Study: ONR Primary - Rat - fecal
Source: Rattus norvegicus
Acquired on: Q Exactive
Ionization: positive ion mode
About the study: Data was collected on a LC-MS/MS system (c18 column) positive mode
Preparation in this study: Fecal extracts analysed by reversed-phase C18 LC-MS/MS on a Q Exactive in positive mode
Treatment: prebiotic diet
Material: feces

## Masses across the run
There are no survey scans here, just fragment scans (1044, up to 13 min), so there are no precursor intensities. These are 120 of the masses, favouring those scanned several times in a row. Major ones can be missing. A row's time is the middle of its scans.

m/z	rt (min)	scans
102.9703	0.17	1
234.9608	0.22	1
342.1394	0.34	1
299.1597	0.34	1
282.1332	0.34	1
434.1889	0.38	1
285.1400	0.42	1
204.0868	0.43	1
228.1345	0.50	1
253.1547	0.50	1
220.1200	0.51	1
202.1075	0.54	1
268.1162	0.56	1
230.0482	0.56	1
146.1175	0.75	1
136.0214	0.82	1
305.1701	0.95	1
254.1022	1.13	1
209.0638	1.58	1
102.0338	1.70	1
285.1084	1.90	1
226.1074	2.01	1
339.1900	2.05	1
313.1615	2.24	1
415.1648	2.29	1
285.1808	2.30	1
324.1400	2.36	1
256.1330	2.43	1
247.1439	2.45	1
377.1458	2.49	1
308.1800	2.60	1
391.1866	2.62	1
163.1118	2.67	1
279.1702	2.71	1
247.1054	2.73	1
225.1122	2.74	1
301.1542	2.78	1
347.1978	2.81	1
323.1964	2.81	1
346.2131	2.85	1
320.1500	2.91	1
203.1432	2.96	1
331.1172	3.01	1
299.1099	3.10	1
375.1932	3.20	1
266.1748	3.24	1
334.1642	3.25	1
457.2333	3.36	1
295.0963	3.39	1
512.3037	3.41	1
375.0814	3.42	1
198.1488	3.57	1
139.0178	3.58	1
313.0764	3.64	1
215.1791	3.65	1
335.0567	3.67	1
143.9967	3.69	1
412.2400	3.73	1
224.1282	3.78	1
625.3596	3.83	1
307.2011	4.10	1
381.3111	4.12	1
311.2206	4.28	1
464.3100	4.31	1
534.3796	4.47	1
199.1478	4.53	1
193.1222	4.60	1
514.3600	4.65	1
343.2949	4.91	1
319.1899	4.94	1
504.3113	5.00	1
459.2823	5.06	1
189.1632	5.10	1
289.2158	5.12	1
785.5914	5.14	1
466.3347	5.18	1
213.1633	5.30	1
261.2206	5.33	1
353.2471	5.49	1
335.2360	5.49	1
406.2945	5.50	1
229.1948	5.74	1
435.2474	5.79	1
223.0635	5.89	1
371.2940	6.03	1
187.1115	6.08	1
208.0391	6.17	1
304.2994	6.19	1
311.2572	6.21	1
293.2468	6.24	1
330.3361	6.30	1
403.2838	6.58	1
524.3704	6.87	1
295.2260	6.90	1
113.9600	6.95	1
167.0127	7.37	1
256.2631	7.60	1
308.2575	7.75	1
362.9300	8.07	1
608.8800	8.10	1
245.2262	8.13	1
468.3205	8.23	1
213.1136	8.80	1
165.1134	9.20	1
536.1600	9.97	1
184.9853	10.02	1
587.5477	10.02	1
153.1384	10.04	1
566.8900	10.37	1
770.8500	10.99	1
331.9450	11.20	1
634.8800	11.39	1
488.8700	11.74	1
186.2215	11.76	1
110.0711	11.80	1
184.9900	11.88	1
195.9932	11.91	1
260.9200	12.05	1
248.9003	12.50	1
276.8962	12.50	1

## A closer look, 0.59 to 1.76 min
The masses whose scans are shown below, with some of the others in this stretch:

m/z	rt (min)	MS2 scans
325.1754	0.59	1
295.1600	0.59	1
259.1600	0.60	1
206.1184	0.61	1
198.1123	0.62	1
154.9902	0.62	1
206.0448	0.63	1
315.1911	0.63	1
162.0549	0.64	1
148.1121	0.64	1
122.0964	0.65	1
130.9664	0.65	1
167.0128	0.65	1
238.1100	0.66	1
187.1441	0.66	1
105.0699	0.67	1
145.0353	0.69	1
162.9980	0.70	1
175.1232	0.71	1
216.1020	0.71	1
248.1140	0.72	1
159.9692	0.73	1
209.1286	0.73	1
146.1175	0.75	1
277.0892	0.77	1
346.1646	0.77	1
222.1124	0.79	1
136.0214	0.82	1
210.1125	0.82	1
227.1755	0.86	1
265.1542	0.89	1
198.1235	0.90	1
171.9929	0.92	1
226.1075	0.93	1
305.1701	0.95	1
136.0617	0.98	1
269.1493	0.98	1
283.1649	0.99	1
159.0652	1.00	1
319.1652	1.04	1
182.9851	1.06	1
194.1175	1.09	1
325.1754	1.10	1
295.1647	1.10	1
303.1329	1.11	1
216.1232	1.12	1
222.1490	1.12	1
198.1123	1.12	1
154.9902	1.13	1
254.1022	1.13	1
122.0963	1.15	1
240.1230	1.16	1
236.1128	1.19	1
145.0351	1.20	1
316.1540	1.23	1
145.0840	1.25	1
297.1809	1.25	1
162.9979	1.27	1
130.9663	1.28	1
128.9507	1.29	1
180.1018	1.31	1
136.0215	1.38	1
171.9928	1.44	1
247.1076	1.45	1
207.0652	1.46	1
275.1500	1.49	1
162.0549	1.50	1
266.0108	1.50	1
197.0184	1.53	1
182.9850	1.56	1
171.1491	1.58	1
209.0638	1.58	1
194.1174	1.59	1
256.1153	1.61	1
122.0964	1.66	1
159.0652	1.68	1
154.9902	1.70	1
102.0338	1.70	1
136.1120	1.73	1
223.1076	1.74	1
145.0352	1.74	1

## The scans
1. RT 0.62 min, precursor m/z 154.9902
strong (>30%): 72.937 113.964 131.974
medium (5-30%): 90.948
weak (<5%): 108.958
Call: Likely inorganic or metal-containing ion. Estimated probability 0.80.

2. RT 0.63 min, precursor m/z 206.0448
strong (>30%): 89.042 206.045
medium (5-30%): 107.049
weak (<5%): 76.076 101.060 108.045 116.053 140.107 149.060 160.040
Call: The ion is C10H8NO4+.

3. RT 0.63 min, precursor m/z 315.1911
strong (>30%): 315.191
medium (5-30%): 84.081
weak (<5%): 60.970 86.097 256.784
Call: Best ion formula, uncertain: C15H27N2O5+. Another ion of the same compound would help confirm this. Estimated probability 0.87.
Peak formulas, by exact mass:
315.191: C15H27N2O5+ precursor
86.097: C5H12N+
84.081: C5H10N+

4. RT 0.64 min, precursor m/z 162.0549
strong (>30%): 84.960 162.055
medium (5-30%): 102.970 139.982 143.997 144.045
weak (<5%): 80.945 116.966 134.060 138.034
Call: Likely metal adduct ion. Estimated probability 0.53.

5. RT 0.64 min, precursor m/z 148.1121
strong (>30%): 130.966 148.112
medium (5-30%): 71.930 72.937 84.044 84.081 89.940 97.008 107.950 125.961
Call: Best ion formula, uncertain: C10H14N+. Possibly formed in the source. Much of the strong signal is not assigned to this ion.

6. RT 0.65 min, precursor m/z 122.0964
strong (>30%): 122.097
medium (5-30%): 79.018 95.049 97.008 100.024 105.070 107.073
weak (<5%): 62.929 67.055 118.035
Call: The ion is C8H12N+.

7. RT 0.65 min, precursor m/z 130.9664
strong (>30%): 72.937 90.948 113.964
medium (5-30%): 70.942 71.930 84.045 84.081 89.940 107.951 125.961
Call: Likely inorganic or metal-containing ion. Estimated probability 0.80.

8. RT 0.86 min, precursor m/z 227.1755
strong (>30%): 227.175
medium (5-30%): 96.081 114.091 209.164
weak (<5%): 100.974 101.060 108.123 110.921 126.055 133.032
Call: The ion is C12H23N2O2+. Estimated probability 1.00.
Peak formulas, by exact mass:
227.175: C12H23N2O2+ precursor
209.164: C12H21N2O+ loss of H2O
126.055: C6H8NO2+
114.091: C6H12NO+
101.060: C5H9O2+
96.081: C6H10N+

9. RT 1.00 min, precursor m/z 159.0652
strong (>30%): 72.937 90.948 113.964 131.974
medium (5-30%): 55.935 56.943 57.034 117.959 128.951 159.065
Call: Best ion formula, uncertain: C7H11O4+. This spectrum alone may not be enough to confirm it. Much of the strong signal is not assigned to this ion.

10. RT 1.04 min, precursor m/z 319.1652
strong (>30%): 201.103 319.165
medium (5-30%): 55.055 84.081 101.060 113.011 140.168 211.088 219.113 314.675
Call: Tentative formulas, best first: C17H23N2O4+ 0.69. If right, neutral C17H22N2O4, [M+H]+. If C17H23N2O4+: fragments: 219.113 C12H15N2O2+, 201.103 C12H13N2O+, 101.060 C5H9O2+, 84.081 C5H10N+, 55.055 C4H7+.

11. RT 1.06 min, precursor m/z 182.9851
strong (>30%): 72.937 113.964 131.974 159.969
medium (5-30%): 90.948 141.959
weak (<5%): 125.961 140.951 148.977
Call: Likely inorganic or metal-containing ion. Estimated probability 0.80.

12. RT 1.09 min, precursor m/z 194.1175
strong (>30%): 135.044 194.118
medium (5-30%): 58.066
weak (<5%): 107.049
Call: Tentatively (4-carboxyphenyl)methyl-trimethylazanium, C[N+](C)(C)Cc1ccc(C(=O)O)cc1 or a related isomer (C11H16NO2, [M]+). Estimated probability 0.52.
Ranked candidates for C11H16NO2 [M]+:
(4-carboxyphenyl)methyl-trimethylazanium, C[N+](C)(C)Cc1ccc(C(=O)O)cc1: 0.48
(3-carboxyphenyl)methyl-trimethylazanium, C[N+](C)(C)Cc1cccc(C(=O)O)c1: 0.06
something else: 0.46
Peak formulas, by exact mass:
194.118: C11H16NO2+ precursor
135.044: C8H7O2+ loss of C3H9N
58.066: C3H8N+

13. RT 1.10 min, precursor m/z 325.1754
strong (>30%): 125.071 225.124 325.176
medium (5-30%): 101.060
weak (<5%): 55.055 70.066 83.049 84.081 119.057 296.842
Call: Best ion formula, uncertain: C16H25N2O5+. This scan alone may not settle the call. Estimated probability 0.71.
Peak formulas, by exact mass:
325.176: C16H25N2O5+ precursor
225.124: C11H17N2O3+
125.071: C6H9N2O+
101.060: C5H9O2+
84.081: C5H10N+
83.049: C5H7O+
70.066: C4H8N+
55.055: C4H7+

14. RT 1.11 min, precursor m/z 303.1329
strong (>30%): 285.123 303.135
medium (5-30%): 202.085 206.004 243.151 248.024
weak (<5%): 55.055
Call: Losses from the precursor: H2O to 285.123. Tentative formulas, best first: C16H19N2O4+ 0.90. If right, neutral C16H18N2O4, [M+H]+. If C16H19N2O4+: fragments: 285.123 C16H17N2O3+, 202.085 C12H12NO2+, 55.055 C4H7+.

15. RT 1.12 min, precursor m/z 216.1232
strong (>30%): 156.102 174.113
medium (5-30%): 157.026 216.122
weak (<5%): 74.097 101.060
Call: C10H18NO4+; most likely C10H17NO4 as [M+H]+. No structure assigned. Estimated probability 0.85.
Peak formulas, by exact mass:
216.122: C10H18NO4+ precursor
174.113: C8H16NO3+ loss of C2H2O
156.102: C8H14NO2+ loss of C2H4O2

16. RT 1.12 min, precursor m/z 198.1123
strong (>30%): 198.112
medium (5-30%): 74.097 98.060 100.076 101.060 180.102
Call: The ion is C10H16NO3+. Estimated probability 1.00.
Peak formulas, by exact mass:
198.112: C10H16NO3+ precursor
180.102: C10H14NO2+ loss of H2O
101.060: C5H9O2+ loss of C5H7NO
100.076: C5H10NO+ loss of C5H6O2
98.060: C5H8NO+
74.097: C4H12N+

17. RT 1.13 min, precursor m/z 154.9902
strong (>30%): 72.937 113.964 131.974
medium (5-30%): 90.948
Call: Likely inorganic or metal-containing ion. Estimated probability 0.80.

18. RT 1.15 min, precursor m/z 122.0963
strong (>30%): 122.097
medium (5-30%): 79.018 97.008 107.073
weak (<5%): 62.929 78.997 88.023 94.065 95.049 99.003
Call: The ion is C8H12N+.

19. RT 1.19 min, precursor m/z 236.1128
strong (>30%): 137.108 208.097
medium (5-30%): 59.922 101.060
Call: Best ion formula, uncertain: C9H18NO6+. This scan alone may not settle the call.

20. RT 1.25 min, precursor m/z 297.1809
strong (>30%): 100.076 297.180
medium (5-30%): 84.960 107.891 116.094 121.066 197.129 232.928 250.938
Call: Best ion formula, uncertain: C15H25N2O4+.

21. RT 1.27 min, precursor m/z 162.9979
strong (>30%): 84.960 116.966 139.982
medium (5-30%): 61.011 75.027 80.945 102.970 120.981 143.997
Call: Likely inorganic or metal-containing ion. Estimated probability 0.80.

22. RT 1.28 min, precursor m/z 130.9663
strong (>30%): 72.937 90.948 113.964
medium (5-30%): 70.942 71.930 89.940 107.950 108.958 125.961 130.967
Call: Likely inorganic or metal-containing ion. Estimated probability 0.80.

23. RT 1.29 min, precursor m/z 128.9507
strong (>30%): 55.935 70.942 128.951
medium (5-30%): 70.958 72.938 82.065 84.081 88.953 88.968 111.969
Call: Likely inorganic or metal-containing ion. Estimated probability 0.80.

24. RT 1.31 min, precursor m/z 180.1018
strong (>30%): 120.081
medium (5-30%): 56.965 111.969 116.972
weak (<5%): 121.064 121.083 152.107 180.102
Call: Tentatively Methyl l-phenylalaninate, COC(=O)C(N)Cc1ccccc1 (C10H13NO2, [M+H]+). Estimated probability 0.60.
Ranked candidates for C10H13NO2 [M+H]+:
Methyl l-phenylalaninate, COC(=O)C(N)Cc1ccccc1: 0.60
something else: 0.40
Peak formulas, by exact mass:
180.102: C10H14NO2+ precursor
121.064: C8H9O+ loss of C2H5NO
120.081: C8H10N+ loss of C2H4O2

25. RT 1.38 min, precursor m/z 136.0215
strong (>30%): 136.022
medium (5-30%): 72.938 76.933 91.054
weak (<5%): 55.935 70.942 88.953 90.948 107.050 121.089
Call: Likely inorganic or metal-containing ion. Estimated probability 0.80.

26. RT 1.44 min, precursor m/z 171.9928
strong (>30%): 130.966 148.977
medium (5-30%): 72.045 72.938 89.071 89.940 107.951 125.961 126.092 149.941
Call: Likely inorganic or metal-containing ion. Estimated probability 0.80.

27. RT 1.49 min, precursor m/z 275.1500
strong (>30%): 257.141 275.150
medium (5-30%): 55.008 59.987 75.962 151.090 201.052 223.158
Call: Losses from the precursor: H2O to 257.141. Tentative formulas, best first: C14H19N4O2+ 0.31.

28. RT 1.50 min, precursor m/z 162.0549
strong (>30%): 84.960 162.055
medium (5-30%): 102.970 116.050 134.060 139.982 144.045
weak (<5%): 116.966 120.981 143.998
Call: Best ion formula, uncertain: C9H8NO2+.

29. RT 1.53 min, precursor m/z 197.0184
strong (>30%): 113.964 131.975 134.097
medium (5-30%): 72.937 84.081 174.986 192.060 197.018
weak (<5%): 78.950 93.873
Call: Likely inorganic or metal-containing ion. Estimated probability 0.80.

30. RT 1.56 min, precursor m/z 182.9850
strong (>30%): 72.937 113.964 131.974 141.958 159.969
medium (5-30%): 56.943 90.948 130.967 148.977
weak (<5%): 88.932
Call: Likely inorganic or metal-containing ion. Estimated probability 0.80.

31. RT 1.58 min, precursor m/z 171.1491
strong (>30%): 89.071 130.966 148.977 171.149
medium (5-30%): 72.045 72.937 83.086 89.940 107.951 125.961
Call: Best ion formula, uncertain: C9H19N2O+. Much of the strong signal is not assigned to this ion.

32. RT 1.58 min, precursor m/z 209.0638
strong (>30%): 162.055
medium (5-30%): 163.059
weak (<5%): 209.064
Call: C10H10NO4+; most likely C10H9NO4 as [M+H]+. No structure assigned. The selected precursor is its M+1 isotope peak. Estimated probability 0.85.

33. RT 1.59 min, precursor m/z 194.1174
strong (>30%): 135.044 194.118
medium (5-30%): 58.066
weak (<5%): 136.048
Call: Tentatively (4-carboxyphenyl)methyl-trimethylazanium, C[N+](C)(C)Cc1ccc(C(=O)O)cc1 or a related isomer (C11H16NO2, [M]+). Estimated probability 0.52.
Ranked candidates for C11H16NO2 [M]+:
(4-carboxyphenyl)methyl-trimethylazanium, C[N+](C)(C)Cc1ccc(C(=O)O)cc1: 0.48
(3-carboxyphenyl)methyl-trimethylazanium, C[N+](C)(C)Cc1cccc(C(=O)O)c1: 0.06
something else: 0.46
Peak formulas, by exact mass:
194.118: C11H16NO2+ precursor
135.044: C8H7O2+ loss of C3H9N
58.066: C3H8N+

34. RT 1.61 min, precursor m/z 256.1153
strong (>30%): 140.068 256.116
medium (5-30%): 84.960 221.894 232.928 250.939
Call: Tentatively Methyl pantothenate, COC(=O)CCNC(=O)C(O)C(C)(C)CO (C10H19NO5, [M+Na]+). Another ion of the same compound would help confirm this. Estimated probability 0.51.
Peak formulas, by exact mass:
256.116: C10H19NNaO5+ precursor
140.068: C5H11NNaO2+

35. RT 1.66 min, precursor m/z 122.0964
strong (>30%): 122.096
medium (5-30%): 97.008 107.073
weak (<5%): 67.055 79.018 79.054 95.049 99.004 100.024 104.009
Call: The ion is C8H12N+.

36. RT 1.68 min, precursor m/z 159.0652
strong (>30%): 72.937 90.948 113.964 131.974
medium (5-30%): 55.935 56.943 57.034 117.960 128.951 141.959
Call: Best ion formula, uncertain: C7H11O4+. This spectrum alone may not be enough to confirm it. Much of the strong signal is not assigned to this ion.

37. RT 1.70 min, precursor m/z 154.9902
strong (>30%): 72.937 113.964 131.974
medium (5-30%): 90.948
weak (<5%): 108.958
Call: Likely inorganic or metal-containing ion. Estimated probability 0.80.

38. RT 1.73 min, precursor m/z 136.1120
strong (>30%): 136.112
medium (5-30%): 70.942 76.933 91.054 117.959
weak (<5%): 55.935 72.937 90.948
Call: The ion is C9H14N+.

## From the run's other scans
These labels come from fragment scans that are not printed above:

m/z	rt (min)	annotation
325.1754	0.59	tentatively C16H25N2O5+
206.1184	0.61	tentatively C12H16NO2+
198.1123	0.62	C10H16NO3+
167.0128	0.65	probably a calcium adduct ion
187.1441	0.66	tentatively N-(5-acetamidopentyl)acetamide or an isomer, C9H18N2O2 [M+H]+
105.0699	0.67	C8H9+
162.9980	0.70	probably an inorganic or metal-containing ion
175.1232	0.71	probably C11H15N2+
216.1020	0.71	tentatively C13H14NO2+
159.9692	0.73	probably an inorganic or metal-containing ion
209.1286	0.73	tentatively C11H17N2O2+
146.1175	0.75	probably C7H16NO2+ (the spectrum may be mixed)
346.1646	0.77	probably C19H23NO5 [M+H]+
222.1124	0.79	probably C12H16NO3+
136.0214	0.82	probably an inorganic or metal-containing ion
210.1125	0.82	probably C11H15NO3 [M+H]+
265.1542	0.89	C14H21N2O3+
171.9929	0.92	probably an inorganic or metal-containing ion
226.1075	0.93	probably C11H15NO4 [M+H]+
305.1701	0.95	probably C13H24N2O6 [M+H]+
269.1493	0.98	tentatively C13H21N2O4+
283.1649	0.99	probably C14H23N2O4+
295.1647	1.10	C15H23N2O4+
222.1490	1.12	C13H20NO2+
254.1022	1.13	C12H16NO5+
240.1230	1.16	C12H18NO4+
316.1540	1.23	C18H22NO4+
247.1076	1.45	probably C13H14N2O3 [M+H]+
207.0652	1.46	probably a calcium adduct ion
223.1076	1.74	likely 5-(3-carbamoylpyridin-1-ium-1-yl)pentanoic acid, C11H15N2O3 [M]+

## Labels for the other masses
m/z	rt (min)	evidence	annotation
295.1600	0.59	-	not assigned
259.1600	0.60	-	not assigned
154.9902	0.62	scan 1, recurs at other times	probably an inorganic or metal-containing ion (perhaps background, or a peak's tail)
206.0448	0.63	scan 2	probably C10H8NO4+
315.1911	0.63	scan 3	tentatively C15H27N2O5+
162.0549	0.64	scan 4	probably a metal adduct ion
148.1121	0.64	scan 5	tentatively C10H14N+ (the spectrum may be mixed)
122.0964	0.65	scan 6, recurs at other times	probably C8H12N+ (perhaps background, or a peak's tail)
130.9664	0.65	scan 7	probably an inorganic or metal-containing ion
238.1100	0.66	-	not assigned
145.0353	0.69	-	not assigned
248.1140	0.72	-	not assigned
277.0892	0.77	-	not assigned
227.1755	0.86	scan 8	C12H23N2O2+
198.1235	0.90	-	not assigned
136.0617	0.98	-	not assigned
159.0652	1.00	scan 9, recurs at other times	tentatively C7H11O4+ (the spectrum may be mixed) (perhaps background, or a peak's tail)
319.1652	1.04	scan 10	not assigned
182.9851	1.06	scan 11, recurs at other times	probably an inorganic or metal-containing ion (perhaps background, or a peak's tail)
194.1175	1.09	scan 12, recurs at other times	tentatively (4-carboxyphenyl)methyl-trimethylazanium or an isomer, C11H16NO2 [M]+, usually a lab contaminant (perhaps background, or a peak's tail)
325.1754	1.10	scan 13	tentatively C16H25N2O5+
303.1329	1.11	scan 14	not assigned
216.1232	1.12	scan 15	probably C10H17NO4 [M+H]+
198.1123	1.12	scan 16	C10H16NO3+
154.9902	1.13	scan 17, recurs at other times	probably an inorganic or metal-containing ion (perhaps background, or a peak's tail)
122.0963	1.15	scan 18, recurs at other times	probably C8H12N+ (perhaps background, or a peak's tail)
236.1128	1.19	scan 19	tentatively C9H18NO6+
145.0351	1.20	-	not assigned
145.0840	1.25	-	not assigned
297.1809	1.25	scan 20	tentatively C15H25N2O4+
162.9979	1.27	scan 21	probably an inorganic or metal-containing ion
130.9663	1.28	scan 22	probably an inorganic or metal-containing ion
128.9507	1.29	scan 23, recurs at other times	probably an inorganic or metal-containing ion (perhaps background, or a peak's tail)
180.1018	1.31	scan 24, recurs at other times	tentatively Methyl l-phenylalaninate, C10H13NO2 [M+H]+ (perhaps background, or a peak's tail)
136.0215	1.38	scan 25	probably an inorganic or metal-containing ion
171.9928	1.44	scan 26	probably an inorganic or metal-containing ion
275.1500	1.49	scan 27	not assigned
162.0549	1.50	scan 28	tentatively C9H8NO2+
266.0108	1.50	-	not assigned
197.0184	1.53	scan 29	probably an inorganic or metal-containing ion
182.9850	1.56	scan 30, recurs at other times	probably an inorganic or metal-containing ion (perhaps background, or a peak's tail)
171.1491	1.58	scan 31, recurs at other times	tentatively C9H19N2O+ (the spectrum may be mixed) (perhaps background, or a peak's tail)
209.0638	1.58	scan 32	perhaps an isotope peak of C10H10NO4+
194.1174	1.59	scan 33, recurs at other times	tentatively (4-carboxyphenyl)methyl-trimethylazanium or an isomer, C11H16NO2 [M]+, usually a lab contaminant (perhaps background, or a peak's tail)
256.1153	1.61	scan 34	tentatively Methyl pantothenate, C10H19NO5 [M+Na]+
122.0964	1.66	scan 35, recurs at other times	probably C8H12N+ (perhaps background, or a peak's tail)
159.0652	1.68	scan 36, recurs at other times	tentatively C7H11O4+ (the spectrum may be mixed) (perhaps background, or a peak's tail)
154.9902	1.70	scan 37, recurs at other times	probably an inorganic or metal-containing ion (perhaps background, or a peak's tail)
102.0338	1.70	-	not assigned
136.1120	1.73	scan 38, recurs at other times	probably C9H14N+ (perhaps background, or a peak's tail)
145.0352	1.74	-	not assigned